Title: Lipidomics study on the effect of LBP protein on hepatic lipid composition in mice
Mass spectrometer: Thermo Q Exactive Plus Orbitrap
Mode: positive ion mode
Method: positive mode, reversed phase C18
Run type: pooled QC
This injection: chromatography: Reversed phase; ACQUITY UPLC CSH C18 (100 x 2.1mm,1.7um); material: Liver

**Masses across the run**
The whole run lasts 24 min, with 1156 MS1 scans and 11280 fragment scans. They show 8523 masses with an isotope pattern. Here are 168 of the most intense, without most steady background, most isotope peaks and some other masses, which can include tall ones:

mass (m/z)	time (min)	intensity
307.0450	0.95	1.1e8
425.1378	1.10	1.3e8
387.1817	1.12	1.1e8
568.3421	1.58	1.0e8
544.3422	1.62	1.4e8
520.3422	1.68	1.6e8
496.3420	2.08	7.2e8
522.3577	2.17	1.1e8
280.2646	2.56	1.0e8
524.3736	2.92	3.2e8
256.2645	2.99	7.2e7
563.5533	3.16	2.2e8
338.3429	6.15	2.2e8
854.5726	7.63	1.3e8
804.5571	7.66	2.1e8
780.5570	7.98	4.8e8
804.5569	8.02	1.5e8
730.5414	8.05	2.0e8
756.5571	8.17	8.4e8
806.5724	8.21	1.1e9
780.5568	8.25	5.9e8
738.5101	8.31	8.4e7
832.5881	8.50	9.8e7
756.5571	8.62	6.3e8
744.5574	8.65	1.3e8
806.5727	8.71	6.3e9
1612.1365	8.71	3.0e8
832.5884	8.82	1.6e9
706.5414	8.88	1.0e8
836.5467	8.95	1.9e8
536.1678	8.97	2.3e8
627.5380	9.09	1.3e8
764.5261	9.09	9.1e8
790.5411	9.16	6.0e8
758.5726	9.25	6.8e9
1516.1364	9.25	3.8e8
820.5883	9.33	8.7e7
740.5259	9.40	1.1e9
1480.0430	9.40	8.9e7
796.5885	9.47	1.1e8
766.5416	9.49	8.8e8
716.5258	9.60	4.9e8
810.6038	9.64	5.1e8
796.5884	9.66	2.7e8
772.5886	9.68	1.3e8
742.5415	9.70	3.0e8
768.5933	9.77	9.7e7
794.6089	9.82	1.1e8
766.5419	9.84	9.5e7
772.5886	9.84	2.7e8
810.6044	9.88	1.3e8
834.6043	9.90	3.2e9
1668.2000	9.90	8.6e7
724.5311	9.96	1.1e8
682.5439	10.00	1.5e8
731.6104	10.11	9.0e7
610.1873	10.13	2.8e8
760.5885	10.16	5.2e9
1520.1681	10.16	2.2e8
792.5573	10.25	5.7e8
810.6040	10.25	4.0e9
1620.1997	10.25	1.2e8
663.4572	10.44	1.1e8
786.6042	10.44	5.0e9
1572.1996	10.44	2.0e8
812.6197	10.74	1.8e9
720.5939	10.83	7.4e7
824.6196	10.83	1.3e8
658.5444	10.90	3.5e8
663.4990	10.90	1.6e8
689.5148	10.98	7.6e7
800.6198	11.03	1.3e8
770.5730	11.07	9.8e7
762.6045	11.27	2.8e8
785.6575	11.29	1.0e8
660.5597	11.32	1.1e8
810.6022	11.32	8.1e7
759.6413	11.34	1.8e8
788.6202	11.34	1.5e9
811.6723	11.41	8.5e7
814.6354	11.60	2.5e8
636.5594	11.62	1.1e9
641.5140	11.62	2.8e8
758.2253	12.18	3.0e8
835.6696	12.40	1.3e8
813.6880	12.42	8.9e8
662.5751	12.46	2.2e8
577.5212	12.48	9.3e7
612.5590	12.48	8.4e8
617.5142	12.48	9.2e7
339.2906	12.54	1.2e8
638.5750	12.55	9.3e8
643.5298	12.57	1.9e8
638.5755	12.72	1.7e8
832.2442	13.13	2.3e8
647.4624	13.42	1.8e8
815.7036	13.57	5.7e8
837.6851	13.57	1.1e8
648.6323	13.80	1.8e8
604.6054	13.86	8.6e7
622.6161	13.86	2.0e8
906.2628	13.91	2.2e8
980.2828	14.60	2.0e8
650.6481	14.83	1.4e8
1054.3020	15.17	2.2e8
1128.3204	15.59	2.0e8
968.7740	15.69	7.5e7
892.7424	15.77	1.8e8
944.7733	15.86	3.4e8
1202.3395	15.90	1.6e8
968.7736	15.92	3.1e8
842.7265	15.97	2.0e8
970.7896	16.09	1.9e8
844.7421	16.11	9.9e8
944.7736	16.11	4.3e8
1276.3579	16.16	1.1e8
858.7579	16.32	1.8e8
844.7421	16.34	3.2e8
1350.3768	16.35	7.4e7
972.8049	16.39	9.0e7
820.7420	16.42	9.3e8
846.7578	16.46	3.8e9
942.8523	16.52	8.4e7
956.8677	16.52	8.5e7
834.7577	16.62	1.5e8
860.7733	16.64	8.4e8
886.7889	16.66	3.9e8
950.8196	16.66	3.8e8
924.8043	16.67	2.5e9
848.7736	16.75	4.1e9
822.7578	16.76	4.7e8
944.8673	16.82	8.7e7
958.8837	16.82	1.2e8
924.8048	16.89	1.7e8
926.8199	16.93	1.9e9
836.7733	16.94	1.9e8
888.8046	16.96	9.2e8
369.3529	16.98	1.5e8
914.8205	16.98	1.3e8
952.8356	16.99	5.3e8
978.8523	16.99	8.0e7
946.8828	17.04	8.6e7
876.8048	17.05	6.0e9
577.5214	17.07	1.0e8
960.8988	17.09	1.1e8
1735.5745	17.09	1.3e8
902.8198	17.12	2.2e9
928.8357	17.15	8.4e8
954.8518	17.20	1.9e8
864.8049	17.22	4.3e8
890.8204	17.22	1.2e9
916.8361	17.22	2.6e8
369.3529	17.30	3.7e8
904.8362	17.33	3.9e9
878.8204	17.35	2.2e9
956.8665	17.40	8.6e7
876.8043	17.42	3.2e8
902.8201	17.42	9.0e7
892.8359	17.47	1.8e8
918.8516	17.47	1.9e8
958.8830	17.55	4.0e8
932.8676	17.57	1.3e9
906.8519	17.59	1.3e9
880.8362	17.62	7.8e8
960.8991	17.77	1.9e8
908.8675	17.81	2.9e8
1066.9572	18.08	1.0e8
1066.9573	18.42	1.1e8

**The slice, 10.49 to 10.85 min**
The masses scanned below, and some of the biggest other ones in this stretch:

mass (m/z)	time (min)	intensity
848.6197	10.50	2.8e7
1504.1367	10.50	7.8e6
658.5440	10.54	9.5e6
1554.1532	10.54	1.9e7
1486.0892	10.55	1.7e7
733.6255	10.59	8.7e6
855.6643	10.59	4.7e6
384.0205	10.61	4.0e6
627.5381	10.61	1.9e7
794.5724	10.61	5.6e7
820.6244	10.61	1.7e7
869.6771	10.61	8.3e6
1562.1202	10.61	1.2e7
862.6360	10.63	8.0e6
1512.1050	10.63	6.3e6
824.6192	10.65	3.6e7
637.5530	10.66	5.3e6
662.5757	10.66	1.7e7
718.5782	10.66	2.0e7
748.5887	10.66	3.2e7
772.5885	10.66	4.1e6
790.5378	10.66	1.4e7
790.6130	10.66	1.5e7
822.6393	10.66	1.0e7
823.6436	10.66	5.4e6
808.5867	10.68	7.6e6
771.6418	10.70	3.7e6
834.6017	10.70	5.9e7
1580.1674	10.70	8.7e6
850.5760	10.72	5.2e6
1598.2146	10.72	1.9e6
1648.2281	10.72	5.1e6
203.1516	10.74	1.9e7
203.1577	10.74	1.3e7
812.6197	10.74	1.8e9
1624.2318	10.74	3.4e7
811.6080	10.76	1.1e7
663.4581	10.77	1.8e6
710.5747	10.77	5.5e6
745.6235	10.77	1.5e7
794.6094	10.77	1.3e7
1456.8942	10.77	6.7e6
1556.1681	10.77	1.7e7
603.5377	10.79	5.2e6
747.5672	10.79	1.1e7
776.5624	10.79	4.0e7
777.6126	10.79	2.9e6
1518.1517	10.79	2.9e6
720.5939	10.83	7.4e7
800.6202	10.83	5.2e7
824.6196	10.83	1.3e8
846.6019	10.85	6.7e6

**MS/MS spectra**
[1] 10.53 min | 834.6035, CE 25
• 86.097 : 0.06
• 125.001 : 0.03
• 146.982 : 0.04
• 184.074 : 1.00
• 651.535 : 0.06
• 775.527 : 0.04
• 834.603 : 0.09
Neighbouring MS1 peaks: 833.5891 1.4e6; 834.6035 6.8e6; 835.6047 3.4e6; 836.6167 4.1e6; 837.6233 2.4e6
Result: [M+H]+ of PC 40:6, C48H84NO8P. Confidence 0.96.
Assigned peaks:
- m/z 834.603 C48H85NO8P+ precursor
- m/z 184.074 C5H15NO4P+
- m/z 86.097 C5H12N+

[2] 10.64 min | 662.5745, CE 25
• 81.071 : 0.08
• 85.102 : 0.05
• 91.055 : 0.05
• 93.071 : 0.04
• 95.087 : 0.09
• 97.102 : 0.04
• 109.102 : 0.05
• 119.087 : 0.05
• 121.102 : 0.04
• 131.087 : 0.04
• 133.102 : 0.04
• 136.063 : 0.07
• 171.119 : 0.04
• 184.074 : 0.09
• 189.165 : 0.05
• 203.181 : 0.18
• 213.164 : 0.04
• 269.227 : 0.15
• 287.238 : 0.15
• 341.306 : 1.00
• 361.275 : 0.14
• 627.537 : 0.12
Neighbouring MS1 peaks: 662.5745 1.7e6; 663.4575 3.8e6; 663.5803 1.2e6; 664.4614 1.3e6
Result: Level 3: DG 18:0_20:4 | C41H72O5 | [M+NH4]+. Chain lengths come from the fragments; sn-positions and double-bond positions are open.
Assigned peaks:
- m/z 361.275 C23H37O3+
- m/z 287.238 C20H31O+
- m/z 203.181 C15H23+
- m/z 189.165 C14H21+
- m/z 171.119 C13H15+
- m/z 133.102 C10H13+
- m/z 119.087 C9H11+
- m/z 109.102 C8H13+
- m/z 95.087 C7H11+
- m/z 91.055 C7H7+
- m/z 85.102 C6H13+
- m/z 81.071 C6H9+

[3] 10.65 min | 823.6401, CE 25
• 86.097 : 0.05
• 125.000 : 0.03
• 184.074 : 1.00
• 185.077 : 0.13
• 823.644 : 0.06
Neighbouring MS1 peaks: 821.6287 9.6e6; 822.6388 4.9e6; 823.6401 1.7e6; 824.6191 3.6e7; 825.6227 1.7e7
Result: [M+H]+ of PC O-40:5, C48H88NO7P. What was isolated is the M+1 isotope of that ion. Confidence 0.91.

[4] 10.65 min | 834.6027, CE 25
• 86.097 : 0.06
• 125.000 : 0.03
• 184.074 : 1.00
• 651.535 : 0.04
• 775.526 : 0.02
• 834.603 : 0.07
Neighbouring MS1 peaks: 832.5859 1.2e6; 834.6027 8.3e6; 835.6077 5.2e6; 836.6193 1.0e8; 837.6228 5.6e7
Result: [M+H]+ of PC 40:6, C48H84NO8P. Confidence 0.97.
Assigned peaks:
- m/z 834.603 C48H85NO8P+ precursor
- m/z 184.074 C5H15NO4P+
- m/z 86.097 C5H12N+

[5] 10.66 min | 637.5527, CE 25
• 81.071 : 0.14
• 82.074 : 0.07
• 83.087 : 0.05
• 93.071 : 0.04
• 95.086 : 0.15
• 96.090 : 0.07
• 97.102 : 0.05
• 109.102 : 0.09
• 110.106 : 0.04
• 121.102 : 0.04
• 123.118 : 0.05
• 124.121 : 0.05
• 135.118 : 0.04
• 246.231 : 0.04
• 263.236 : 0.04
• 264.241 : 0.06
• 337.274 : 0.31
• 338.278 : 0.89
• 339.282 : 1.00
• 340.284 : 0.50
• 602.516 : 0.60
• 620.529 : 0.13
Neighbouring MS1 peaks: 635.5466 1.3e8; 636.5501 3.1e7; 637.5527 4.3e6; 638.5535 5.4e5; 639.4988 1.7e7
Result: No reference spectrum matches. No confident formula. Neutral losses: NH3 to 620.529, H2O + NH3 to 602.516. Low-mass fragments fit 109.102 C8H13+, 95.086 C7H11+, 83.087 C6H11+, 81.071 C6H9+.

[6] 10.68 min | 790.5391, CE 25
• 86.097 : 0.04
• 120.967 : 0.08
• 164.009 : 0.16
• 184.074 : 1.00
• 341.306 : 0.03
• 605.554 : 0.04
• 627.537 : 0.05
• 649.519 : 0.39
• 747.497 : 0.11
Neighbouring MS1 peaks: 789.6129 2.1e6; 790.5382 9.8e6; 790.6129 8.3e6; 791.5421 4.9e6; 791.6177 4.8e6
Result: Tentative composition C43H78NNaO8P+. Confidence 0.80. Likely class: Glycerophospholipids. This scan alone may not settle the call.
Assigned peaks:
- m/z 747.497 C41H73NaO8P+
- m/z 649.519 C41H70NaO4+
- m/z 164.009 C2H8NNaO4P+
- m/z 86.097 C5H12N+

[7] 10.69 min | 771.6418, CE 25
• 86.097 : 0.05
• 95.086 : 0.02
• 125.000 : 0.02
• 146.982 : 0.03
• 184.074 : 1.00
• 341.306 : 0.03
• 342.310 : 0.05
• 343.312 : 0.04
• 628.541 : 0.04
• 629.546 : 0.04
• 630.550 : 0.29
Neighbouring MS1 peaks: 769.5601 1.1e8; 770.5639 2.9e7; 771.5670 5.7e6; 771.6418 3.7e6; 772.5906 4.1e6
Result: A weak lead: SM 39:2;O2, C44H87N2O6P, [M+H]+. Confidence 0.55. The spectrum may be mixed.
Assigned peaks:
- m/z 343.312 C23H39N2+
- m/z 184.074 C5H15NO4P+
- m/z 86.097 C5H12N+

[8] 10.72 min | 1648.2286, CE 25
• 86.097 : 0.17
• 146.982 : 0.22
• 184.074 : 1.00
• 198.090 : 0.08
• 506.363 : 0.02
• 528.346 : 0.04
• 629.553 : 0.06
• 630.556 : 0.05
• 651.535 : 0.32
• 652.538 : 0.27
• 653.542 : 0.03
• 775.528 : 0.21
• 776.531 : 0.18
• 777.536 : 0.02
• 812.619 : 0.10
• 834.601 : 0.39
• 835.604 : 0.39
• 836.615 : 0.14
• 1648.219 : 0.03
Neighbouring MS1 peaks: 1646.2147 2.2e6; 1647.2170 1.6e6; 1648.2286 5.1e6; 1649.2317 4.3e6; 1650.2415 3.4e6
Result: The ion is C94H173N2O16P2+. Another ion of the same compound would help confirm this. Some main peaks are unassigned, so the spectrum may be mixed.

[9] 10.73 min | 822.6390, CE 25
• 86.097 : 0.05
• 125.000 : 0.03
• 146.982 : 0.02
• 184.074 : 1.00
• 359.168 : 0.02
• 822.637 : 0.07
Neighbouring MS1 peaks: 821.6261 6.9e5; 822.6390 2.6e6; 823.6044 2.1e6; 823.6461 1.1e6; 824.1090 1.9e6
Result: C48H89NO7P+; most likely C48H88NO7P as [M+H]+. No structure assigned. Confidence 1.00. Likely class: Glycerophospholipids.
Assigned peaks:
- m/z 822.637 C48H89NO7P+ precursor
- m/z 184.074 C5H15NO4P+
- m/z 86.097 C5H12N+

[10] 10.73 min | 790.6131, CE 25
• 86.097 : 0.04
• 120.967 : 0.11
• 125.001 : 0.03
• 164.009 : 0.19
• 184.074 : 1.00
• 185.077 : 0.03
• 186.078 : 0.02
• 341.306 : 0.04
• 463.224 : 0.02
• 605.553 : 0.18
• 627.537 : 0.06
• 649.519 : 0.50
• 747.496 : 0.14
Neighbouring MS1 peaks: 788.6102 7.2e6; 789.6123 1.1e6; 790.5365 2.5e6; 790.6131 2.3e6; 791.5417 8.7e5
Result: The ion is C45H86NNaO6P+. Another ion of the same compound would help confirm this. Confidence 0.91.
Assigned peaks:
- m/z 164.009 C2H8NNaO4P+
- m/z 86.097 C5H12N+

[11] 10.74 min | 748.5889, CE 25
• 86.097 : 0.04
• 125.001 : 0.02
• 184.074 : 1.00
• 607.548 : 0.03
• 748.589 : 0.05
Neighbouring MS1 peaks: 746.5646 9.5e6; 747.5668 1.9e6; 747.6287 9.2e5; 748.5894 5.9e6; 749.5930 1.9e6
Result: phosphatidylcholine; PC 33:0; C41H82NO8P; [M+H]+. Only the total of carbons and double bonds is known.
Assigned peaks:
- m/z 748.589 C41H83NO8P+ precursor
- m/z 184.074 C5H15NO4P+
- m/z 86.097 C5H12N+

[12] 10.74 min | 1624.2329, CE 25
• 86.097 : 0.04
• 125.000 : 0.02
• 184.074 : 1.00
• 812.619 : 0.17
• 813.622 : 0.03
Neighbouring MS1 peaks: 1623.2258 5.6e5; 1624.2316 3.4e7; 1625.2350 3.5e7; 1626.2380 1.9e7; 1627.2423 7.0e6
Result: Probably PC 38:3, C46H86NO8P, as [2M+H]+. Another ion of the same compound would help confirm this. Confidence 0.88.
Assigned peaks:
- m/z 184.074 C5H15NO4P+
- m/z 86.097 C5H12N+

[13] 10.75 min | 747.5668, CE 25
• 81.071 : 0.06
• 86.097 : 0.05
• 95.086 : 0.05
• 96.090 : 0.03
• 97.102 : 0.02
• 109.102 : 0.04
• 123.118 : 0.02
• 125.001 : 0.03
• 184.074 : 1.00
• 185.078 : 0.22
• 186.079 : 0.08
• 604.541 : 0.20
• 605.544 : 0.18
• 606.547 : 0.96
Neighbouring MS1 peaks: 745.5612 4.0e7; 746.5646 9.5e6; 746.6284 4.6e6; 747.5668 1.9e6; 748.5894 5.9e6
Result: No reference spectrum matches. No confident formula. Low-mass fragments fit 95.086 C7H11+, 86.097 C5H12N+, 81.071 C6H9+.

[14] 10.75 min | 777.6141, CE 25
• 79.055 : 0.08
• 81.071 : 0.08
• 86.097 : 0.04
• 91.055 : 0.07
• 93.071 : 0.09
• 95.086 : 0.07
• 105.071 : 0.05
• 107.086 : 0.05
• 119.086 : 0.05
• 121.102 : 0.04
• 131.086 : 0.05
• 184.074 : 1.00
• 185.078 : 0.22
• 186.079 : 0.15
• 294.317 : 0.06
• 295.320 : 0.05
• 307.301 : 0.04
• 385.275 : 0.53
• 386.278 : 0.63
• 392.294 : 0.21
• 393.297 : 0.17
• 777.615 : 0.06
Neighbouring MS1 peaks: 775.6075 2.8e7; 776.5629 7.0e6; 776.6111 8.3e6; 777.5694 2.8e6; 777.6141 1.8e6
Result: A weak lead: PC 34:1, C42H82NO8P, [M+NH4]+. Another ion of the same compound would help confirm this. Confidence 0.55. The spectrum may be mixed.
Assigned peaks:
- m/z 777.615 C42H86N2O8P+ precursor
- m/z 385.275 C18H42O6P+
- m/z 184.074 C5H15NO4P+
- m/z 131.086 C10H11+
- m/z 119.086 C9H11+
- m/z 107.086 C8H11+
- m/z 105.071 C8H9+
- m/z 95.086 C7H11+
- m/z 93.071 C7H9+
- m/z 91.055 C7H7+
- m/z 86.097 C5H12N+
- m/z 81.071 C6H9+
- m/z 79.055 C6H7+

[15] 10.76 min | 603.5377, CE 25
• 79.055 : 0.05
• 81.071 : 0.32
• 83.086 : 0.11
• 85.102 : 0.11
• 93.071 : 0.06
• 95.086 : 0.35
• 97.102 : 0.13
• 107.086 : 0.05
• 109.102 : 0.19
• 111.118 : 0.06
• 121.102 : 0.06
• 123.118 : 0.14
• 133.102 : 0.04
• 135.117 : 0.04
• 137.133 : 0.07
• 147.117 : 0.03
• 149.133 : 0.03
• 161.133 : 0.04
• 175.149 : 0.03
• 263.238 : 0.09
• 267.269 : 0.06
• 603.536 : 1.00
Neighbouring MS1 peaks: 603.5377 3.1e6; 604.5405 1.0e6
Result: C39H71O4+; most likely C39H72O5 as [M+H-H2O]+. No structure assigned. Confidence 0.88. Likely class: Glycerolipids.
Assigned peaks:
- m/z 603.536 C39H71O4+ precursor
- m/z 175.149 C13H19+
- m/z 161.133 C12H17+
- m/z 149.133 C11H17+
- m/z 147.117 C11H15+
- m/z 137.133 C10H17+
- m/z 135.117 C10H15+
- m/z 133.102 C10H13+
- m/z 123.118 C9H15+
- m/z 111.118 C8H15+
- m/z 109.102 C8H13+
- m/z 107.086 C8H11+
- m/z 97.102 C7H13+
- m/z 95.086 C7H11+
- m/z 93.071 C7H9+
- m/z 85.102 C6H13+
- m/z 83.086 C6H11+
- m/z 81.071 C6H9+
- m/z 79.055 C6H7+

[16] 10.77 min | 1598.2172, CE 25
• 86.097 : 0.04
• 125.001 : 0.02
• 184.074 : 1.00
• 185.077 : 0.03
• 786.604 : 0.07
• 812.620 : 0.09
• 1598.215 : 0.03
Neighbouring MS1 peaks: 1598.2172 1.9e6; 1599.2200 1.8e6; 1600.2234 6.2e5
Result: Probably PC 36:1, C44H86NO8P, as [2M+Na]+. Another ion of the same compound would help confirm this. Confidence 0.85.
Assigned peaks:
- m/z 1598.215 C88H172N2NaO16P2+ precursor
- m/z 86.097 C5H12N+

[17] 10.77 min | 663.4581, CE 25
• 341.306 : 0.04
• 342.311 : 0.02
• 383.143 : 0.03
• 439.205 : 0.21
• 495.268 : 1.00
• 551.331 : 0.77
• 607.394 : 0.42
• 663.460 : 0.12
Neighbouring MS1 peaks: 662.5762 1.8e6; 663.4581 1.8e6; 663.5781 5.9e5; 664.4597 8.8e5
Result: Tris(2,4-di-tert-butylphenyl)phosphate, C42H63O4P, [M+H]+, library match (level 2). SMILES CC(C)(C)c1ccc(OP(=O)(Oc2ccc(C(C)(C)C)cc2C(C)(C)C)Oc2ccc(C(C)(C)C)cc2C(C)(C)C)c(C(C)(C)C)c1. Belongs to Organic phosphoric acids and derivatives.
Assigned peaks:
- m/z 663.460 C42H64O4P+ precursor
- m/z 607.394 C38H56O4P+
- m/z 495.268 C30H40O4P+
- m/z 383.143 C22H24O4P+

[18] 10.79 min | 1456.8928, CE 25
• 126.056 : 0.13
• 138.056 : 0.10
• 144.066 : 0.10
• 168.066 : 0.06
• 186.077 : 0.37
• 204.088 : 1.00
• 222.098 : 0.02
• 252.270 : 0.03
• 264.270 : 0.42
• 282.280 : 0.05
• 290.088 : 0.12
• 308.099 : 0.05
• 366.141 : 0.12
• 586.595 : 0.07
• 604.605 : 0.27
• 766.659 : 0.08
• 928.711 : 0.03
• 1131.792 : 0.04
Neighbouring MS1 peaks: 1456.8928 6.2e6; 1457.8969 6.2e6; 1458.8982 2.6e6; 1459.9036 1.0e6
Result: C71H130N3O27+; most likely C71H129N3O27 as [M+H]+. No structure assigned. Confidence 0.88. Likely class: Sphingolipids.
Assigned peaks:
- m/z 282.280 C18H36NO+
- m/z 264.270 C18H34N+
- m/z 204.088 C8H14NO5+
- m/z 186.077 C8H12NO4+
- m/z 168.066 C8H10NO3+
- m/z 144.066 C6H10NO3+
- m/z 138.056 C7H8NO2+
- m/z 126.056 C6H8NO2+
Candidates for C71H129N3O27 [M+H]+, with the chance of each:
- CCCCCCCCCCCCCC=CC(O)C(COC1OC(CO)C(OC2OC(CO)C(OC3OC(CO)C(O)C(O)C3NC(C)=O)C(OC3(C(=O)O)CC(O)C(NC(=O)CO)C(C(O)C(O)CO)O3)C2O)C(O)C1O)NC(=O)CCCCCCCCCCCCCCCCCCCCC: 0.46
- not listed: 0.54

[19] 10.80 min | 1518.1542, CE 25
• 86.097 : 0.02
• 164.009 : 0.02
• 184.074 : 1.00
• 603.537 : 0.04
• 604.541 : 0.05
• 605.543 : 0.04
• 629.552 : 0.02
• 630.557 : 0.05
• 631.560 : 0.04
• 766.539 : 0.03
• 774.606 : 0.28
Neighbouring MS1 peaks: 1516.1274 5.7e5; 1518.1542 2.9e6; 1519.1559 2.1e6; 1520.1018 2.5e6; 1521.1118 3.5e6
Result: [2M+Na]+ of PC 33:0, C41H82NO8P. Another ion of the same compound would help confirm this. Confidence 0.91.

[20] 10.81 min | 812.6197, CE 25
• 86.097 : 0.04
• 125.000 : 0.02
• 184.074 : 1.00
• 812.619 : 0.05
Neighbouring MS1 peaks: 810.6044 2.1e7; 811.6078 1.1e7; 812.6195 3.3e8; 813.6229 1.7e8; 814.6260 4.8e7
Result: Elutes with scan 12, and the two masses fit one molecule, C46H86NO8P, as [2M+H]+ there and [M+H]+ here. [M+H]+ of PC 38:3, C46H86NO8P. Confidence 0.97.
Assigned peaks:
- m/z 812.619 C46H87NO8P+ precursor
- m/z 184.074 C5H15NO4P+
- m/z 86.097 C5H12N+

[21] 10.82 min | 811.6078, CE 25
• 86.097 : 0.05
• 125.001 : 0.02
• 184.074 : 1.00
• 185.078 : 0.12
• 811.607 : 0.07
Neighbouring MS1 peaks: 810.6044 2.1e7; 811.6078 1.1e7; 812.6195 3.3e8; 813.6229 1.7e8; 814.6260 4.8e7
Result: [M+H]+ of PC 38:4, C46H84NO8P. What was isolated is the M+1 isotope of that ion. Confidence 0.93.

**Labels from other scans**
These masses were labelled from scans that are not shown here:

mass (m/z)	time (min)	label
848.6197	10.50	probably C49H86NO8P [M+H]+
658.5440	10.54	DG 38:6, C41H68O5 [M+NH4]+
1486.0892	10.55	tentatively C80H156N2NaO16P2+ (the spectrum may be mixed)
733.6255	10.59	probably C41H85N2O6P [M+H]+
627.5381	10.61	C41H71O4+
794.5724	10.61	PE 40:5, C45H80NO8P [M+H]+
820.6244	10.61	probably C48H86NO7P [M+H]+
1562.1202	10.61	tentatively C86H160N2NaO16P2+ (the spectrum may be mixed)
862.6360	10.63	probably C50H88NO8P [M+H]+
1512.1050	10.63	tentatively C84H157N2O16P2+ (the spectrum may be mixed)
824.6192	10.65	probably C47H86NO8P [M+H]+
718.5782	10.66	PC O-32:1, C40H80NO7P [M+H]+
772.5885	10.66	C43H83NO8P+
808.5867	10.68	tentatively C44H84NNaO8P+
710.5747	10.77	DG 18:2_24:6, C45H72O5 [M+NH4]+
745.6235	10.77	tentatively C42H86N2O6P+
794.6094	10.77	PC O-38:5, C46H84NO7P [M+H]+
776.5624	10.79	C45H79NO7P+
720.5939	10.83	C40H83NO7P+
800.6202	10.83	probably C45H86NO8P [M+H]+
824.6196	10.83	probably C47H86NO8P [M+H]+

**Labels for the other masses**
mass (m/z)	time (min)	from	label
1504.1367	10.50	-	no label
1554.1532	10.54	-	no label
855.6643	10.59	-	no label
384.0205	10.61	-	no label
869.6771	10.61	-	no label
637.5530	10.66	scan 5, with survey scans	probably an isotope peak of 634.5435
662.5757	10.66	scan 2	DG 18:0_20:4, C41H72O5 [M+NH4]+
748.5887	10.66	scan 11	PC 33:0, C41H82NO8P [M+H]+
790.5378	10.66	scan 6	tentatively C43H78NNaO8P+
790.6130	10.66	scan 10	probably C45H86NNaO6P+
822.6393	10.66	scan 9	probably C48H88NO7P [M+H]+
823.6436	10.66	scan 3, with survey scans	probably an isotope peak of 822.6393
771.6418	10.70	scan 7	tentatively SM 39:2;O2, C44H87N2O6P [M+H]+ (the spectrum may be mixed)
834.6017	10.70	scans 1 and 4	PC 40:6, C48H84NO8P [M+H]+
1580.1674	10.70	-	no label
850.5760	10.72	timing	probably [M+K]+ of the molecule that gives 812.6197 (PC 38:3)
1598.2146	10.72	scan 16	likely PC 36:1, C44H86NO8P [2M+Na]+
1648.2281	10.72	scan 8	probably C94H173N2O16P2+ (the spectrum may be mixed)
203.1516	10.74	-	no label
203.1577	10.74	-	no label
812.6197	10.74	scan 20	PC 38:3, C46H86NO8P [M+H]+
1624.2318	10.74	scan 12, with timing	probably [2M+H]+ of the molecule that gives 812.6197 (PC 38:3)
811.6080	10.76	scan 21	perhaps an isotope peak of C46H85NO8P+
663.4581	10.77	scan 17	putatively Tris(2,4-di-tert-butylphenyl)phosphate, C42H63O4P [M+H]+, usually a lab contaminant
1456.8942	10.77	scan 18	probably C71H129N3O27 [M+H]+
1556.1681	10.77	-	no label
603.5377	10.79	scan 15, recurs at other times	probably C39H72O5 [M+H-H2O]+ (perhaps background, or a peak's tail)
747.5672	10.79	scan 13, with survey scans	probably an isotope peak of 744.5573
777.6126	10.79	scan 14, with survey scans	probably an isotope peak of 774.6041, and not the ion that its scan alone suggests
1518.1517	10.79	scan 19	likely PC 33:0, C41H82NO8P [2M+Na]+
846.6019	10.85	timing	probably [M+Na]+ of the molecule that gives 824.6196 (C47H86NO8P)

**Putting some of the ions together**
- At 10.74 min, 3 masses probably come from one molecule, PC 38:3 (C46H86NO8P): 812.6197 [M+H]+, 850.5760 [M+K]+ and 1624.2318 [2M+H]+.
- At 10.83 min, 2 masses probably come from one molecule, C47H86NO8P: 824.6196 [M+H]+ and 846.6019 [M+Na]+.